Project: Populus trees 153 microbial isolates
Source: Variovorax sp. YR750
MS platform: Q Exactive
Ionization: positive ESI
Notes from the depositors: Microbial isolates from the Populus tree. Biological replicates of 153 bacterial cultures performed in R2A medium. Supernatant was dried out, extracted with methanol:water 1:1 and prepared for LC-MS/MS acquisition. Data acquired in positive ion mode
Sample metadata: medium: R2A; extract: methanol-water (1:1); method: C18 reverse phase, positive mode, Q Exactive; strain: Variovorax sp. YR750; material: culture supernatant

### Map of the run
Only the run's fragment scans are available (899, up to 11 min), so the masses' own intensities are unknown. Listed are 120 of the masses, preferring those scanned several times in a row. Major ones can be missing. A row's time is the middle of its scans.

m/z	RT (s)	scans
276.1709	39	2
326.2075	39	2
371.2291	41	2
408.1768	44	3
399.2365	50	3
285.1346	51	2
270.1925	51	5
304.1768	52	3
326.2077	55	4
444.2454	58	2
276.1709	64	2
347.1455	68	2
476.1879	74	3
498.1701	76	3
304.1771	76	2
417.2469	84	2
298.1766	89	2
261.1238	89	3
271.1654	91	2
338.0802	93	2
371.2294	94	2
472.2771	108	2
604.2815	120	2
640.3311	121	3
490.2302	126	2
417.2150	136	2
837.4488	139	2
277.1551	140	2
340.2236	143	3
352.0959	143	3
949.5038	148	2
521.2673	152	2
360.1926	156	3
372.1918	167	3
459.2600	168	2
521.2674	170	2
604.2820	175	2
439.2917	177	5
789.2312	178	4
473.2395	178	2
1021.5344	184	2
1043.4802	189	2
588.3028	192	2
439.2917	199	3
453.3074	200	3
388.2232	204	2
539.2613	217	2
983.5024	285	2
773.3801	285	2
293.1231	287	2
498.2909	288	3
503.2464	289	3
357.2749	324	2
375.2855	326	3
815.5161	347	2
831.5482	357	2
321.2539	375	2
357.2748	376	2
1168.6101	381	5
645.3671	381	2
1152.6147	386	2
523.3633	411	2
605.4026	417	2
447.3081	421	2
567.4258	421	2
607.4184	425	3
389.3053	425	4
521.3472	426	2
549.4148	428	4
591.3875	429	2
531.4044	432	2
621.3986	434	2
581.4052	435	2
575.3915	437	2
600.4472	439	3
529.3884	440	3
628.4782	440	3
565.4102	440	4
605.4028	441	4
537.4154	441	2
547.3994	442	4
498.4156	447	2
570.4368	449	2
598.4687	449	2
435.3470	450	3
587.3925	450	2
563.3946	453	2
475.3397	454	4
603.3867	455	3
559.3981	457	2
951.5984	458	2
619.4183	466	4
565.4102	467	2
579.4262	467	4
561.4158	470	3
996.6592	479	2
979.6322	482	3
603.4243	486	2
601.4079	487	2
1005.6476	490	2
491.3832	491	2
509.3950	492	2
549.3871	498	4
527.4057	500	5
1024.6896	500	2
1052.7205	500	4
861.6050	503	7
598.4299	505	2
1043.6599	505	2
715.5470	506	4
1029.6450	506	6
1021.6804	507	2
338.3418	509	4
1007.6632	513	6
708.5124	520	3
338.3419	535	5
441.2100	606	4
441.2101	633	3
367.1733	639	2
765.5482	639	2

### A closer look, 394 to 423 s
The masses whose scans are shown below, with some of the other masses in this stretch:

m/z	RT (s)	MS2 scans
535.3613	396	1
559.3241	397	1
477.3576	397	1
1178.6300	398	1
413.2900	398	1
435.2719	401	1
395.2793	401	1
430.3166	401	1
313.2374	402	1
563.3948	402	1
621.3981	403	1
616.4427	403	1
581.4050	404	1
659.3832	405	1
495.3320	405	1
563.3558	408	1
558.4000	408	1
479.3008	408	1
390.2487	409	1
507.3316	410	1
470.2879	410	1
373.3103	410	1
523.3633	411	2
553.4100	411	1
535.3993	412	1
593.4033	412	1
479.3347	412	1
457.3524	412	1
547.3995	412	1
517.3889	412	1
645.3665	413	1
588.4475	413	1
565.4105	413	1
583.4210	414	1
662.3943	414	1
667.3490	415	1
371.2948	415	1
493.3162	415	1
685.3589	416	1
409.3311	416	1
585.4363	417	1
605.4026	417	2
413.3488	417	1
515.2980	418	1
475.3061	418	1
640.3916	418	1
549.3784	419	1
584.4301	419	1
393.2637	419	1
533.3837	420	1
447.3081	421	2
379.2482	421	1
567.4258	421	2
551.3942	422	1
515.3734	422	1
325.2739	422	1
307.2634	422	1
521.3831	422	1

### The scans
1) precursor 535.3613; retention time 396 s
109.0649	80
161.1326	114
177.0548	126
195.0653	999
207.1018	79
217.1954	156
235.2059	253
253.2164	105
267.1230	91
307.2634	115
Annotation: Low-mass fragments fit 161.1326 C12H17+, 109.0649 C7H9O+. Tentative formulas, best first: C31H51O7+, score 0.17; C29H52NaO7+, score 0.09.

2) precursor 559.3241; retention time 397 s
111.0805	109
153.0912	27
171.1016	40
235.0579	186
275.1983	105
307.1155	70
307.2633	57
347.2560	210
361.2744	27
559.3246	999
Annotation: Ion formula probably C30H48NaO8+.

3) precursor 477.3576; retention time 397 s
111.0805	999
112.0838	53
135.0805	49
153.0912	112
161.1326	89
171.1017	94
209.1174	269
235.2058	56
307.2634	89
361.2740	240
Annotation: Ion formula probably C29H49O5+.

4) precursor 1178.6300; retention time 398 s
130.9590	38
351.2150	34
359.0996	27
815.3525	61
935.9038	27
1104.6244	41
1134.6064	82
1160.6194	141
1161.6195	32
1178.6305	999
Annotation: Precursor loses H2O to 1160.6194.

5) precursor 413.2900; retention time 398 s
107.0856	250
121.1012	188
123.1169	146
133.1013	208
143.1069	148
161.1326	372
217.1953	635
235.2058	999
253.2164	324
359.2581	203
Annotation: Precursor loses 3 H2O to 359.2581. Likely formula C23H40O6 ([M+H]+, ion C23H41O6+).

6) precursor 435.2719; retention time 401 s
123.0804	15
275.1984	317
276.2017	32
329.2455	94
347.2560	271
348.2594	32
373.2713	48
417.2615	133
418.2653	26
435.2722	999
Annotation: Elutes with scan 5, and together they fit one molecule, C23H40O6, as [M+H]+ there and [M+Na]+ here. The ion is then C23H40NaO6+.

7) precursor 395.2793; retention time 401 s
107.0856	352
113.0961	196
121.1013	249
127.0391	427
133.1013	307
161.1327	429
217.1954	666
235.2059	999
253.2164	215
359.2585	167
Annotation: Elutes with scan 5, and the two masses fit one molecule, C23H40O6, as [M+H]+ there and [M+H-H2O]+ here. That would make the ion C23H39O5+.

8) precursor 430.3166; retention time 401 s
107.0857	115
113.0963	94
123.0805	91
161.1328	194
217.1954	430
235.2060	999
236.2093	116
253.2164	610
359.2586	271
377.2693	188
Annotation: Comes out with scan 5, and together they fit one molecule, C23H40O6, as [M+H]+ there and [M+NH4]+ here. That would make the ion C23H44NO6+.

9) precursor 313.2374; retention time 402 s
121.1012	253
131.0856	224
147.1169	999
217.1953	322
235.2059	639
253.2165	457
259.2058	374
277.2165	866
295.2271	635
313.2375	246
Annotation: Ion formula C18H33O4+; adduct and structure open.

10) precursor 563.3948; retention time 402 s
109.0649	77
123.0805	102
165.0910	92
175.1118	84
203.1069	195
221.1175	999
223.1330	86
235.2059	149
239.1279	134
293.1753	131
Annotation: Ion formula C33H55O7+; adduct and structure open.

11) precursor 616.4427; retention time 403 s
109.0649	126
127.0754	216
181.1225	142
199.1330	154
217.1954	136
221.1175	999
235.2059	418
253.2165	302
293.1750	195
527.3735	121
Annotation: Likely formula C33H58O9 ([M+NH4]+, ion C33H62NO9+).

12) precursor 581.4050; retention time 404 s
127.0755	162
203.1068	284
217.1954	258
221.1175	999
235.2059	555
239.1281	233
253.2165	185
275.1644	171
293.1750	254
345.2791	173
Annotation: Appears at about the same time as scan 11, and together they fit one molecule, C33H58O9, as [M+NH4]+ there and [M+H-H2O]+ here. The ion is then C33H57O8+.

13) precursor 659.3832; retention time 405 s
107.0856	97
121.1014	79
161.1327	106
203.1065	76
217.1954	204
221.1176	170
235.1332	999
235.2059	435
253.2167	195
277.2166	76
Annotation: Low-mass fragments fit 161.1327 C12H17+, 121.1014 C9H13+, 107.0856 C8H11+. Tentative formulas, best first: C34H59O10S+, score 0.34.

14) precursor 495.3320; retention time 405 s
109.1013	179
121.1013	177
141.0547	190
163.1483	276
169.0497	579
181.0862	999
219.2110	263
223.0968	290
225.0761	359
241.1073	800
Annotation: Likely formula C28H46O7 ([M+H]+, ion C28H47O7+).

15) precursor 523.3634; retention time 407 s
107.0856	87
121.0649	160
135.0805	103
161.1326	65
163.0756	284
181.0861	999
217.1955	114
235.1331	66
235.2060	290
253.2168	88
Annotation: Ion formula probably C30H51O7+.

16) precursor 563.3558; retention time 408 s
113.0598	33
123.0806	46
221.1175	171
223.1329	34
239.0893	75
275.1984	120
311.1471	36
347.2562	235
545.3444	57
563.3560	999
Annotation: Precursor loses H2O to 545.3444. Ion formula probably C30H52NaO8+.

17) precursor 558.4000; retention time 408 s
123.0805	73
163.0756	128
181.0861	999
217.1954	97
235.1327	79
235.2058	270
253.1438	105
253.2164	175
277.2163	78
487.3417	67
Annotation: Likely formula C30H52O8 ([M+NH4]+, ion C30H56NO8+).

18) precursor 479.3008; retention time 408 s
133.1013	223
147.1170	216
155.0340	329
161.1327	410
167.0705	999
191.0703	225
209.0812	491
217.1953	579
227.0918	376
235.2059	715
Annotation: Ion formula C27H43O7+; adduct and structure open.

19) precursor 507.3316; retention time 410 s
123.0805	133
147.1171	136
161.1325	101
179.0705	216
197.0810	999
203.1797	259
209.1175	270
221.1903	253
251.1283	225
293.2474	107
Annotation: Ion formula C29H47O7+; adduct and structure open.

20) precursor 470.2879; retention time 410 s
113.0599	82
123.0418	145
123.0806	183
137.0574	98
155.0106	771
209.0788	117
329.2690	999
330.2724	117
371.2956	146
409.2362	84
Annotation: Ion formula C21H45NO8P+; adduct and structure open. Class: Glycerophospholipids.

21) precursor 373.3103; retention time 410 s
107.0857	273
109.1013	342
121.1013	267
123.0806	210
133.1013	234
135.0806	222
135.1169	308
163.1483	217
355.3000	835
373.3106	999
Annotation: Ion formula C25H41O2+; adduct and structure open.

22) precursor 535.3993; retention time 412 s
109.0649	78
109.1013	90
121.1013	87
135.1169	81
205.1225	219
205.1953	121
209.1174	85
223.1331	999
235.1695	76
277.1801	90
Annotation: Ion formula C32H55O6+; adduct and structure open.

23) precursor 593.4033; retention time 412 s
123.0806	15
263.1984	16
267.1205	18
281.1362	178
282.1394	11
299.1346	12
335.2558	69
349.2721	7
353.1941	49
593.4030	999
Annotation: Low-mass fragments fit 123.0806 C8H11O+.

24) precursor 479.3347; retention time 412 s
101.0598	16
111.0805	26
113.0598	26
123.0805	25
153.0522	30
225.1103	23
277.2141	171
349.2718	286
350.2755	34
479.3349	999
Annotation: Ion formula probably C26H48NaO6+.
Ranked candidates for C26H48O6 [M+Na]+:
  18% ascr#35, CC(CCCCCCCCCCCCCCCC=CC(=O)O)OC1OC(C)C(O)CC1O
  82% something else

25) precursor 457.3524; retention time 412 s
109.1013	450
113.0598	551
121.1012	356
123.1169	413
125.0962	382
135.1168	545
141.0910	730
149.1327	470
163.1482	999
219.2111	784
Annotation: Ion formula probably C26H49O6+. Another ion of the same compound would help confirm this.

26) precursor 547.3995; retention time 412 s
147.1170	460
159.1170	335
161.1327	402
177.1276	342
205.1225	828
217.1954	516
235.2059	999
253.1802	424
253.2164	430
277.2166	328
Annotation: Ion formula C33H55O6+; adduct and structure open.

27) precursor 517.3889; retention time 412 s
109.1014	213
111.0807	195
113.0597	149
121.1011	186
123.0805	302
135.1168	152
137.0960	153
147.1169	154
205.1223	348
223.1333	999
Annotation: Ion formula probably C32H53O5+.

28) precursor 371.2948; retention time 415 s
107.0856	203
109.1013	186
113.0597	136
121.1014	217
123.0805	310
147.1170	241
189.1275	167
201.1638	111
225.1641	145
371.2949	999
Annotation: Ion formula C25H39O2+; adduct and structure open.

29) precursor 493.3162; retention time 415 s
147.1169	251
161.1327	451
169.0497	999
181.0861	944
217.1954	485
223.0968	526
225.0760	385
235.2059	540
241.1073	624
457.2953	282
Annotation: Ion formula C28H45O7+; adduct and structure open.

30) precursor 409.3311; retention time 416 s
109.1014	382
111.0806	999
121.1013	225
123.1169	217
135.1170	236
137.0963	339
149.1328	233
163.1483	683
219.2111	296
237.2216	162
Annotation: Ion formula C25H45O4+; adduct and structure open.

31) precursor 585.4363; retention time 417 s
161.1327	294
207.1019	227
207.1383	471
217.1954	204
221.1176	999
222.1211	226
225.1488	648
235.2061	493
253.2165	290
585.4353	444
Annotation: Ion formula probably C33H61O8+.

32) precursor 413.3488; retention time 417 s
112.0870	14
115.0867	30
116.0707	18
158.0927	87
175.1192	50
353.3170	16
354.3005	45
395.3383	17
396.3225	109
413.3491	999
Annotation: Likely formula C22H44N4O3 ([M+H]+, ion C22H45N4O3+). Class: Carboxylic acids and derivatives.
Ranked candidates for C22H44N4O3 [M+H]+:
  16% C16:0 N-Acyl Arginine, CCCCCCCCCCCCCCCC(=O)NC(CCCN=C(N)N)C(=O)O
  84% something else

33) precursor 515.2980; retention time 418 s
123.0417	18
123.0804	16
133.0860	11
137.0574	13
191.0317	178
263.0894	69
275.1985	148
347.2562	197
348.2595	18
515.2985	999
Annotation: Ion formula C28H44NaO7+; adduct and structure open. Another ion of the same compound would help confirm this.

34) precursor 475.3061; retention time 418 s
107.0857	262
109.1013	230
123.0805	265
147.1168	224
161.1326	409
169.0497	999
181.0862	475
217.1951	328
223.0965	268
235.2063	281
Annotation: Ion formula C28H43O6+; adduct and structure open.

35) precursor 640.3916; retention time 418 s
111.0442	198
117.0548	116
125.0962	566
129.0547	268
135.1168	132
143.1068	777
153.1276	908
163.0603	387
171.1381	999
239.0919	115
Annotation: Likely formula C30H54O13 ([M+NH4]+, ion C30H58NO13+).
Ranked candidates for C30H54O13 [M+NH4]+:
  18% CCCCCCCC(CC(=O)OC(CCCCC)CC(=O)O)OC1OC(C)C(O)C(O)C1OC1OC(C)C(O)C(O)C1O
  11% CCCCCCCC(CC(=O)O)OC(=O)CC(CCCCC)OC1OC(C)C(O)C(O)C1OC1OC(C)C(O)C(O)C1O
  71% something else

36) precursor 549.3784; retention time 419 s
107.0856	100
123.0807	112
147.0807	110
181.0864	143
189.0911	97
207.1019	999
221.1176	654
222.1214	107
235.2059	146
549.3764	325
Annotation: Ion formula probably C32H53O7+.

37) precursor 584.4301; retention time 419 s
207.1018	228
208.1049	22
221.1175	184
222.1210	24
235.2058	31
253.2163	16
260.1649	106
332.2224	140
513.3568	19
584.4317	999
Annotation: Tentative formulas, best first: C36H58NO5+, score 0.52.

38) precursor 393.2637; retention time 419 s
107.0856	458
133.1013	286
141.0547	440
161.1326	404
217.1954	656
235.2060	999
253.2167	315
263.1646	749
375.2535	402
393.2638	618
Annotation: Ion formula C23H37O5+; adduct and structure open.

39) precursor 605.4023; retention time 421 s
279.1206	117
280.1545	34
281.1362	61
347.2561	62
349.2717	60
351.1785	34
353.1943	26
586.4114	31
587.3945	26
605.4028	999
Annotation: Likely formula C33H58O8 ([M+Na]+, ion C33H58NaO8+). This scan alone may not settle the call.

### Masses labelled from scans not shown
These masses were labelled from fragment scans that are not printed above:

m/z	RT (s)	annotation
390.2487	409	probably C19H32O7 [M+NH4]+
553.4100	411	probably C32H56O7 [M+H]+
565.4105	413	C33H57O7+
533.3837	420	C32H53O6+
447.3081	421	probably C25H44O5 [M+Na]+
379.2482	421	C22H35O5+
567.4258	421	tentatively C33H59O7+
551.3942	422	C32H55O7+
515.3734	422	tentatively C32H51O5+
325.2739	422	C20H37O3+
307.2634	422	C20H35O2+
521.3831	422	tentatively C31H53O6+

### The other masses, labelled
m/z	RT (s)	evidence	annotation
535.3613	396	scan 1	unknown
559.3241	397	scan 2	tentatively C30H48NaO8+
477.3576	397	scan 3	tentatively C29H49O5+
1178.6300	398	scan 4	unknown
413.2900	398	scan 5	probably C23H40O6 [M+H]+
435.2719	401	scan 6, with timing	probably [M+Na]+ of the molecule that gives 413.2900 (C23H40O6)
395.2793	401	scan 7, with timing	probably [M+H-H2O]+ of the molecule that gives 413.2900 (C23H40O6)
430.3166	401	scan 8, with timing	probably [M+NH4]+ of the molecule that gives 413.2900 (C23H40O6)
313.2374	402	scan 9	C18H33O4+
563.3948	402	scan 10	C33H55O7+
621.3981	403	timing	probably [M+Na]+ of the molecule that gives 616.4427 (C33H58O9)
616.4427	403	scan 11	probably C33H58O9 [M+NH4]+
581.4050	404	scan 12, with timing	probably [M+H-H2O]+ of the molecule that gives 616.4427 (C33H58O9)
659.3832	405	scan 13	unknown
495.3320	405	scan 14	probably C28H46O7 [M+H]+
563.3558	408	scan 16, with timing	probably [M+Na]+ of the molecule that gives 558.4000 (C30H52O8)
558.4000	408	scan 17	probably C30H52O8 [M+NH4]+
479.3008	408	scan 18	C27H43O7+
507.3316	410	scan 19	C29H47O7+
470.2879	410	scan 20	C21H45NO8P+
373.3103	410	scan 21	C25H41O2+
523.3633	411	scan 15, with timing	probably [M+H-H2O]+ of the molecule that gives 558.4000 (C30H52O8)
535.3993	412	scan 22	C32H55O6+
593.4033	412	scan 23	unknown
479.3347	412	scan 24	tentatively C26H48NaO6+
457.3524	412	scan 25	tentatively C26H49O6+
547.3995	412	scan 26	C33H55O6+
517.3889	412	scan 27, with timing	probably [M+H-2H2O]+ of the molecule that gives 553.4100 (C32H56O7)
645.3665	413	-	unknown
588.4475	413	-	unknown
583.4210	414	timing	probably [M+H]+ of the molecule that gives 605.4026 (C33H58O8)
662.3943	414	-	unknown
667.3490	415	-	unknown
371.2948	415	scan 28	C25H39O2+
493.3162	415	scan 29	C28H45O7+
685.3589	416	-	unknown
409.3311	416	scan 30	C25H45O4+
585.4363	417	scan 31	tentatively C33H61O8+
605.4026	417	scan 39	probably C33H58O8 [M+Na]+
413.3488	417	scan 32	probably C22H44N4O3 [M+H]+
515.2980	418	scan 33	probably C28H44NaO7+
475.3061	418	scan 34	C28H43O6+
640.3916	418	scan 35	probably C30H54O13 [M+NH4]+
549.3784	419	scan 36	tentatively C32H53O7+
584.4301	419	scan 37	unknown
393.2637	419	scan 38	C23H37O5+

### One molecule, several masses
- At 398 s, 4 masses probably come from one molecule, C23H40O6: 413.2900 [M+H]+, 435.2719 [M+Na]+, 430.3166 [M+NH4]+ and 395.2793 [M+H-H2O]+.
- At 403 s, 3 masses probably come from one molecule, C33H58O9: 616.4427 [M+NH4]+, 621.3981 [M+Na]+ and 581.4050 [M+H-H2O]+.
- At 408 s, 3 masses probably come from one molecule, C30H52O8: 558.4000 [M+NH4]+, 563.3558 [M+Na]+ and 523.3633 [M+H-H2O]+.
- At 411 s, 2 masses probably come from one molecule, C32H56O7: 553.4100 [M+H]+ and 517.3889 [M+H-2H2O]+.
- At 417 s, 2 masses probably come from one molecule, C33H58O8: 605.4026 [M+Na]+ and 583.4210 [M+H]+.